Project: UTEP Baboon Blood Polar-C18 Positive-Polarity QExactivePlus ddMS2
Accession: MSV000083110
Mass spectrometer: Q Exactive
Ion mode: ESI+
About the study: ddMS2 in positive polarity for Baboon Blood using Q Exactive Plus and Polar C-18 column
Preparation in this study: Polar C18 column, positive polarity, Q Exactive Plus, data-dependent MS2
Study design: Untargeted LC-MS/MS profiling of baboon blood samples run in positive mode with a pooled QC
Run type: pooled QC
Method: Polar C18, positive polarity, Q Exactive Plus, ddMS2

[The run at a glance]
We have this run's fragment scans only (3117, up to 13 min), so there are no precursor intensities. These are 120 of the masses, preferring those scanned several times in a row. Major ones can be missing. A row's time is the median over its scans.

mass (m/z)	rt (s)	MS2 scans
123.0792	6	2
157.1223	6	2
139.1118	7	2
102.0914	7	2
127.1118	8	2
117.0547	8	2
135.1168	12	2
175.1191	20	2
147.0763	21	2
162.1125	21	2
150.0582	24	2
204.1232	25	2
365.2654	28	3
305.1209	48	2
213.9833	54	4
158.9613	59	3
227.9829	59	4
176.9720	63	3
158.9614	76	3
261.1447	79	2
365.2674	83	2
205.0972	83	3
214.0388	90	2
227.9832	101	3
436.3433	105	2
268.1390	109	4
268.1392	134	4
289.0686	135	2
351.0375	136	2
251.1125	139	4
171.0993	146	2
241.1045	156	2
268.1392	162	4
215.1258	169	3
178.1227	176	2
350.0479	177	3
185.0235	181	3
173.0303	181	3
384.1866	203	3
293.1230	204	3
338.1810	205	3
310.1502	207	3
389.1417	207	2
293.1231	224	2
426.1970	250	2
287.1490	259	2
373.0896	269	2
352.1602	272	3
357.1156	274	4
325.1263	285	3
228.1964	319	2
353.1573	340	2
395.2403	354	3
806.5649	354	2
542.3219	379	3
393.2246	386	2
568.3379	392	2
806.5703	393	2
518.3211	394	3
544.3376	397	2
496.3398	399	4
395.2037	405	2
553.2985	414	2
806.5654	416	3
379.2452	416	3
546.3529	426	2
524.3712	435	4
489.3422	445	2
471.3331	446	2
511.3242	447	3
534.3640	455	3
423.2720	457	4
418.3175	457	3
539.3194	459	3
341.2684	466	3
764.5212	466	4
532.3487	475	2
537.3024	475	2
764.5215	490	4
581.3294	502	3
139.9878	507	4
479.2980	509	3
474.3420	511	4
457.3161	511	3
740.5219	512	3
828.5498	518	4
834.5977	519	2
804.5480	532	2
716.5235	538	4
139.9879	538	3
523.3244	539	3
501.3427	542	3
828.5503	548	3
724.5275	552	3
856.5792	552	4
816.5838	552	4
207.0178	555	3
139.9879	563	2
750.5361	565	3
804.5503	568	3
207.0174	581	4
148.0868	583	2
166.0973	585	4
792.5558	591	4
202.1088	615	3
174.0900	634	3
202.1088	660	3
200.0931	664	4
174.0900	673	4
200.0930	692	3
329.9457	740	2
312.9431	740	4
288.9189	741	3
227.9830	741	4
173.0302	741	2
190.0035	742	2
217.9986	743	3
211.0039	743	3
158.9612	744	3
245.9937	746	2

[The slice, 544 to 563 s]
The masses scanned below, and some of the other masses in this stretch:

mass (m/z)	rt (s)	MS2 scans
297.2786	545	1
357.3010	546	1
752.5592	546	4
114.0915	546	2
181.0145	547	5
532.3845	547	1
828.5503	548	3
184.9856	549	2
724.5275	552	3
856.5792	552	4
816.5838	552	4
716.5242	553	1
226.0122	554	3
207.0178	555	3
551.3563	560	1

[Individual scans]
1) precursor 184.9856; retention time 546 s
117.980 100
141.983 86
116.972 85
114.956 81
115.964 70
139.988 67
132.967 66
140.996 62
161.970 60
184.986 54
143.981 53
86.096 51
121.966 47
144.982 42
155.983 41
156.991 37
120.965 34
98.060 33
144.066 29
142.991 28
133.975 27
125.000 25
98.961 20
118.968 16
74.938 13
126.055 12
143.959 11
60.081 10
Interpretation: Reads as inorganic or metal-containing ion.

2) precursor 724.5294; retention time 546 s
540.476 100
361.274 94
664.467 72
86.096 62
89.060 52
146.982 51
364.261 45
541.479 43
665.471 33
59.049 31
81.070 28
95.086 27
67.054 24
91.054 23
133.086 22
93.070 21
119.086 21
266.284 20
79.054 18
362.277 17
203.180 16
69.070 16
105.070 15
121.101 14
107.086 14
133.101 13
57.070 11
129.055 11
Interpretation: Best ion formula, uncertain: C41H75NO7P+. Likely class: Glycerophospholipids. A better scan would help confirm this.
Fragment ions:
  m/z 664.467 C38H67NO6P+ (C3H8O lost)
  m/z 364.261 C18H39NO4P+
  m/z 361.274 C23H37O3+
  m/z 266.284 C18H36N+
  m/z 203.180 C15H23+
  m/z 133.101 C10H13+
  m/z 129.055 C6H9O3+
  m/z 121.101 C9H13+
  m/z 119.086 C9H11+
  m/z 107.086 C8H11+
  m/z 105.070 C8H9+
  m/z 95.086 C7H11+
  m/z 93.070 C7H9+
  m/z 91.054 C7H7+
  m/z 86.096 C5H12N+
  m/z 81.070 C6H9+
  m/z 79.054 C6H7+
  m/z 69.070 C5H9+
  m/z 67.054 C5H7+
  m/z 59.049 C3H7O+
  m/z 57.070 C4H9+

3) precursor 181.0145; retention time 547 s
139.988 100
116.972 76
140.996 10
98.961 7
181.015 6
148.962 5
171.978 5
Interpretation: Reads as inorganic or metal-containing ion.

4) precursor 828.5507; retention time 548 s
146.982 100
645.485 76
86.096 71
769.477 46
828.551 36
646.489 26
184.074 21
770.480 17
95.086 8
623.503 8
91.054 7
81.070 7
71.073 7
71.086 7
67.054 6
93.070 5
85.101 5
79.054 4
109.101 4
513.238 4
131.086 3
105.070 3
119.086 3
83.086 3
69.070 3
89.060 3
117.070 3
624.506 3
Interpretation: Likely formula C46H80NO8P ([M+Na]+, ion C46H80NNaO8P+). Likely class: Glycerophospholipids.
Fragment ions:
  m/z 828.551 C46H80NNaO8P+ precursor
  m/z 769.477 C43H71NaO8P+ (C3H9N lost)
  m/z 146.982 C2H5NaO4P+
  m/z 109.101 C8H13+
  m/z 95.086 C7H11+
  m/z 93.070 C7H9+
  m/z 91.054 C7H7+
  m/z 86.096 C5H12N+
  m/z 85.101 C6H13+
  m/z 81.070 C6H9+
  m/z 79.054 C6H7+
  m/z 71.086 C5H11+
  m/z 67.054 C5H7+

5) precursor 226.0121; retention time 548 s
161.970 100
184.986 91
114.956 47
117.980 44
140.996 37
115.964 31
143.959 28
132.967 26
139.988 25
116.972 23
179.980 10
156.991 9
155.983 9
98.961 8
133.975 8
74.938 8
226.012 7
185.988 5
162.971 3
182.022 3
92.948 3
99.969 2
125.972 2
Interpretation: Reads as inorganic or metal-containing ion.

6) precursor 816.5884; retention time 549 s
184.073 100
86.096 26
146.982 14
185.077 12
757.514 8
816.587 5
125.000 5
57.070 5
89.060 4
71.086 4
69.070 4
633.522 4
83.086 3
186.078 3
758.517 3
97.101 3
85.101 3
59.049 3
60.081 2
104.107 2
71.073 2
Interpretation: Best ion formula, uncertain: C46H84NNaO7P+. Likely class: Glycerophospholipids.
Fragment ions:
  m/z 816.587 C46H84NNaO7P+ precursor
  m/z 757.514 C43H75NaO7P+ (C3H9N lost)
  m/z 146.982 C2H5NaO4P+
  m/z 86.096 C5H12N+
  m/z 57.070 C4H9+

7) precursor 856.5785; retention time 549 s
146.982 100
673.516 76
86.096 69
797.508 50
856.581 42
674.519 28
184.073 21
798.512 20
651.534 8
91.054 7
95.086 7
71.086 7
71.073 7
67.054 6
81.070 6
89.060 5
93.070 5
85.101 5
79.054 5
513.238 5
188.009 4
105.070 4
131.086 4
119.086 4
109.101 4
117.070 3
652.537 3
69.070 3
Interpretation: Likely formula C48H84NO8P ([M+Na]+, ion C48H84NNaO8P+). Likely class: Glycerophospholipids.
Fragment ions:
  m/z 856.581 C48H84NNaO8P+ precursor
  m/z 797.508 C45H75NaO8P+ (C3H9N lost)
  m/z 513.238 C27H39NaO6P+
  m/z 146.982 C2H5NaO4P+
  m/z 95.086 C7H11+
  m/z 93.070 C7H9+
  m/z 91.054 C7H7+
  m/z 86.096 C5H12N+
  m/z 85.101 C6H13+
  m/z 81.070 C6H9+
  m/z 79.054 C6H7+
  m/z 71.086 C5H11+
  m/z 67.054 C5H7+

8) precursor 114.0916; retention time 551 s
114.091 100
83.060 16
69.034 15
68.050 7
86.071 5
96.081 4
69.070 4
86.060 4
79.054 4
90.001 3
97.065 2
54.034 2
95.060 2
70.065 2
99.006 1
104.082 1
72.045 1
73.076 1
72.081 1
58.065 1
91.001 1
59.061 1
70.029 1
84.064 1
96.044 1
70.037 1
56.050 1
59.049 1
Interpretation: The ion is C6H12NO+.
Fragment ions:
  m/z 114.091 C6H12NO+ precursor
  m/z 97.065 C6H9O+ (NH3 lost)
  m/z 96.081 C6H10N+ (H2O lost)
  m/z 86.060 C4H8NO+ (C2H4 lost)
  m/z 79.054 C6H7+ (H2O + NH3 lost)
  m/z 72.081 C4H10N+ (C2H2O lost)
  m/z 72.045 C3H6NO+ (C3H6 lost)
  m/z 70.065 C4H8N+ (C2H4O lost)
  m/z 70.029 C3H4NO+ (C3H8 lost)
  m/z 69.070 C5H9+ (CH3NO lost)
  m/z 69.034 C4H5O+ (C2H7N lost)
  m/z 68.050 C4H6N+ (C2H6O lost)
  m/z 58.065 C3H8N+ (C3H4O lost)
  m/z 56.050 C3H6N+ (C3H6O lost)
  m/z 54.034 C3H4N+ (C3H8O lost)
Candidates, with the chance of each:
  Caprolactam, OC1=NCCCCC1 as [M+H]+ 0.18
  Aminocaproic acid, NCCCCCC(=O)O as [M+H-H2O]+ 0.04
  none of these 0.78

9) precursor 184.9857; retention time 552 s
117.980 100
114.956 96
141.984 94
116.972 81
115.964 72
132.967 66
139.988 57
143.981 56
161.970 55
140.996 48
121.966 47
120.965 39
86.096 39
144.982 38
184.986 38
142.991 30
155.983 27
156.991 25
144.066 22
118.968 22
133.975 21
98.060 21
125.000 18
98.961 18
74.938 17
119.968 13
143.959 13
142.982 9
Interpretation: Reads as inorganic or metal-containing ion.

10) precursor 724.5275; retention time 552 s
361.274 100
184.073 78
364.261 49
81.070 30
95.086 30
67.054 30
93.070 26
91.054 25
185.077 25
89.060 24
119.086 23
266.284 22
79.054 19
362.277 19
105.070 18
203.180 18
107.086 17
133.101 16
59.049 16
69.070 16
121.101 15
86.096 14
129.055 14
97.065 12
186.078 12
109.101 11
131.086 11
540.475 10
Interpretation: Likely formula C41H74NO7P ([M+H]+, ion C41H75NO7P+). Likely class: Glycerophospholipids.
Fragment ions:
  m/z 364.261 C18H39NO4P+
  m/z 361.274 C23H37O3+
  m/z 266.284 C18H36N+
  m/z 203.180 C15H23+
  m/z 184.073 C5H15NO4P+
  m/z 133.101 C10H13+
  m/z 131.086 C10H11+
  m/z 129.055 C6H9O3+
  m/z 121.101 C9H13+
  m/z 119.086 C9H11+
  m/z 109.101 C8H13+
  m/z 107.086 C8H11+
  m/z 105.070 C8H9+
  m/z 97.065 C6H9O+
  m/z 95.086 C7H11+
  m/z 93.070 C7H9+
  m/z 91.054 C7H7+
  m/z 86.096 C5H12N+
  m/z 81.070 C6H9+
  m/z 79.054 C6H7+
  m/z 69.070 C5H9+
  m/z 67.054 C5H7+
  m/z 59.049 C3H7O+

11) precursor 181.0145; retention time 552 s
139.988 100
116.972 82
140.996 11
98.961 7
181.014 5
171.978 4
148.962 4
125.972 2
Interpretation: Reads as inorganic or metal-containing ion.

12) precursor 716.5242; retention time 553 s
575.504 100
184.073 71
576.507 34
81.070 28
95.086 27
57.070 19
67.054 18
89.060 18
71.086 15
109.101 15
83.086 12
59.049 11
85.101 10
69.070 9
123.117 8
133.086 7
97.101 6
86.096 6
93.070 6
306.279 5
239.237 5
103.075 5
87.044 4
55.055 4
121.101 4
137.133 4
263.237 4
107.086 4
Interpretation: The ion is C39H75NO8P+.
Fragment ions:
  m/z 575.504 C37H67O4+ (C2H8NO4P lost)
  m/z 306.279 C20H36NO+
  m/z 239.237 C16H31O+
  m/z 184.073 C5H15NO4P+
  m/z 123.117 C9H15+
  m/z 121.101 C9H13+
  m/z 109.101 C8H13+
  m/z 103.075 C5H11O2+
  m/z 97.101 C7H13+
  m/z 95.086 C7H11+
  m/z 93.070 C7H9+
  m/z 87.044 C4H7O2+
  m/z 86.096 C5H12N+
  m/z 85.101 C6H13+
  m/z 83.086 C6H11+
  m/z 81.070 C6H9+
  m/z 71.086 C5H11+
  m/z 69.070 C5H9+
  m/z 67.054 C5H7+
  m/z 59.049 C3H7O+
  m/z 57.070 C4H9+
  m/z 55.055 C4H7+

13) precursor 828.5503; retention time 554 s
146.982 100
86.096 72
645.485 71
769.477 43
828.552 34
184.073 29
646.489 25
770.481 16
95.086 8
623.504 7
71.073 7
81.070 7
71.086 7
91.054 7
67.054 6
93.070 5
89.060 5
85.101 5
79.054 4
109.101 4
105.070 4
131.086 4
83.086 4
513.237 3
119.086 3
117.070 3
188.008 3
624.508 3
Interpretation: Likely formula C46H80NO8P ([M+Na]+, ion C46H80NNaO8P+). Likely class: Glycerophospholipids.
Fragment ions:
  m/z 828.552 C46H80NNaO8P+ precursor
  m/z 769.477 C43H71NaO8P+ (C3H9N lost)
  m/z 146.982 C2H5NaO4P+
  m/z 109.101 C8H13+
  m/z 95.086 C7H11+
  m/z 93.070 C7H9+
  m/z 91.054 C7H7+
  m/z 86.096 C5H12N+
  m/z 85.101 C6H13+
  m/z 81.070 C6H9+
  m/z 79.054 C6H7+
  m/z 71.086 C5H11+
  m/z 67.054 C5H7+

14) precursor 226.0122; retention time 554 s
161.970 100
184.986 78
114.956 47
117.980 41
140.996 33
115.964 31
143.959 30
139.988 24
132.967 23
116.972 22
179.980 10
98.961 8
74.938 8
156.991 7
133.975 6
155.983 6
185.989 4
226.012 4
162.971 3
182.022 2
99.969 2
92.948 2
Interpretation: Reads as inorganic or metal-containing ion.

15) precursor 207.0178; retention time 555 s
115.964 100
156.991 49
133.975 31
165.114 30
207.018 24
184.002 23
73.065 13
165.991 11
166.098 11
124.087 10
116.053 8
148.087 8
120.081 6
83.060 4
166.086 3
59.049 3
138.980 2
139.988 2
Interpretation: No formula scored well. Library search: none.

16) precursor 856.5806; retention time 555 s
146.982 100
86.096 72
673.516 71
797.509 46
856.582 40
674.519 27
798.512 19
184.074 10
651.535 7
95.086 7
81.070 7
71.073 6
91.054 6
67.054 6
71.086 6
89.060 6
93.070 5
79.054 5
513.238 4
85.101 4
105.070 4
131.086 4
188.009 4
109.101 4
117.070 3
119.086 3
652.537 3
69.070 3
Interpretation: Likely formula C48H84NO8P ([M+Na]+, ion C48H84NNaO8P+). Likely class: Glycerophospholipids.
Fragment ions:
  m/z 856.582 C48H84NNaO8P+ precursor
  m/z 797.509 C45H75NaO8P+ (C3H9N lost)
  m/z 513.238 C27H39NaO6P+
  m/z 146.982 C2H5NaO4P+
  m/z 95.086 C7H11+
  m/z 93.070 C7H9+
  m/z 91.054 C7H7+
  m/z 86.096 C5H12N+
  m/z 81.070 C6H9+
  m/z 79.054 C6H7+
  m/z 71.086 C5H11+
  m/z 67.054 C5H7+

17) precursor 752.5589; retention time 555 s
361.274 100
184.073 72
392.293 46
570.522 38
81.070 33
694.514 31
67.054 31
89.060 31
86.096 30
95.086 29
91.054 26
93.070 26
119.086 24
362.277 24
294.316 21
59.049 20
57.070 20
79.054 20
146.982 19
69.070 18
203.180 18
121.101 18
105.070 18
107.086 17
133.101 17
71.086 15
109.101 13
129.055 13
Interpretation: The ion is C43H79NO7P+. Likely class: Glycerophospholipids.
Fragment ions:
  m/z 694.514 C40H73NO6P+ (C3H6O lost)
  m/z 392.293 C20H43NO4P+
  m/z 361.274 C23H37O3+
  m/z 294.316 C20H40N+
  m/z 203.180 C15H23+
  m/z 184.073 C5H15NO4P+
  m/z 133.101 C10H13+
  m/z 129.055 C6H9O3+
  m/z 121.101 C9H13+
  m/z 119.086 C9H11+
  m/z 109.101 C8H13+
  m/z 107.086 C8H11+
  m/z 105.070 C8H9+
  m/z 95.086 C7H11+
  m/z 93.070 C7H9+
  m/z 91.054 C7H7+
  m/z 86.096 C5H12N+
  m/z 81.070 C6H9+
  m/z 79.054 C6H7+
  m/z 71.086 C5H11+
  m/z 69.070 C5H9+
  m/z 67.054 C5H7+
  m/z 59.049 C3H7O+
  m/z 57.070 C4H9+

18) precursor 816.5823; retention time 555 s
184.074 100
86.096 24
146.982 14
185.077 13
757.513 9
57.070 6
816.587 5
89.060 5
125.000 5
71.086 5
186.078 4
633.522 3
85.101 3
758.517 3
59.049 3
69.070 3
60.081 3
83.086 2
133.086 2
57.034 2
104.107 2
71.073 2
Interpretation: By mass alone: 89.060 C4H9O2+, 86.096 C5H12N+, 57.070 C4H9+. No formula scored well. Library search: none.

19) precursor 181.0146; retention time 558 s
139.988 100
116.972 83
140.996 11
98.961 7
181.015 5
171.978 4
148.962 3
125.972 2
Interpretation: Reads as inorganic or metal-containing ion.

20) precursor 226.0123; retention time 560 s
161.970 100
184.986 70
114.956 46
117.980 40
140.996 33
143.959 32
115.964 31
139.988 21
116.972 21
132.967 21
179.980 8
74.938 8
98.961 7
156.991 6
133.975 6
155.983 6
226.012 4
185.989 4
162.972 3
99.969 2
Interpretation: Reads as inorganic or metal-containing ion.

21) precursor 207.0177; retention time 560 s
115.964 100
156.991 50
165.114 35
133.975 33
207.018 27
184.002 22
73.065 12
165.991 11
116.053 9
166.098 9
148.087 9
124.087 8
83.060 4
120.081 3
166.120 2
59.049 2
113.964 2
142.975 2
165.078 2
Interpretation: No formula scored well. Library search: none.

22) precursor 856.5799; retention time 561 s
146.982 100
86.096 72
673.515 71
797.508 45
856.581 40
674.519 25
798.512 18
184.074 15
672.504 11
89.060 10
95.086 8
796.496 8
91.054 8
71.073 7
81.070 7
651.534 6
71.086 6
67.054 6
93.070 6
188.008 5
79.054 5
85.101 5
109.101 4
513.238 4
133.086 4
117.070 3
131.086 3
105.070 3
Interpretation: Likely formula C48H84NO8P ([M+Na]+, ion C48H84NNaO8P+). Likely class: Glycerophospholipids.
Fragment ions:
  m/z 856.581 C48H84NNaO8P+ precursor
  m/z 797.508 C45H75NaO8P+ (C3H9N lost)
  m/z 188.008 C4H8NNaO4P+
  m/z 146.982 C2H5NaO4P+
  m/z 109.101 C8H13+
  m/z 95.086 C7H11+
  m/z 93.070 C7H9+
  m/z 91.054 C7H7+
  m/z 86.096 C5H12N+
  m/z 85.101 C6H13+
  m/z 81.070 C6H9+
  m/z 79.054 C6H7+
  m/z 71.086 C5H11+
  m/z 67.054 C5H7+

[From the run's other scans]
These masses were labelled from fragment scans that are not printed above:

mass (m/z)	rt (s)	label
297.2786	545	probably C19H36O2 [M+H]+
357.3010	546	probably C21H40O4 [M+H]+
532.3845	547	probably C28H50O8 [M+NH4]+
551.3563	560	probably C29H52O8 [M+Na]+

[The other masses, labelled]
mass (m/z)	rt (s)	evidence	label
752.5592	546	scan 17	C43H79NO7P+
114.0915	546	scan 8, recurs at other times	C6H12NO+ (perhaps background, or a peak's tail)
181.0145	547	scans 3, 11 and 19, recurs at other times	probably an inorganic or metal-containing ion (perhaps background, or a peak's tail)
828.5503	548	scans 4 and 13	probably C46H80NO8P [M+Na]+
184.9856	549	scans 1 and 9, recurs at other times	probably an inorganic or metal-containing ion (perhaps background, or a peak's tail)
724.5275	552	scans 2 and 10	probably C41H74NO7P [M+H]+
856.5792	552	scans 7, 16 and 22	probably C48H84NO8P [M+Na]+
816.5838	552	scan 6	tentatively C46H84NNaO7P+
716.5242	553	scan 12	C39H75NO8P+
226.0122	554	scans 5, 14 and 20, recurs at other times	probably an inorganic or metal-containing ion (perhaps background, or a peak's tail)
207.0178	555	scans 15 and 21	unlabelled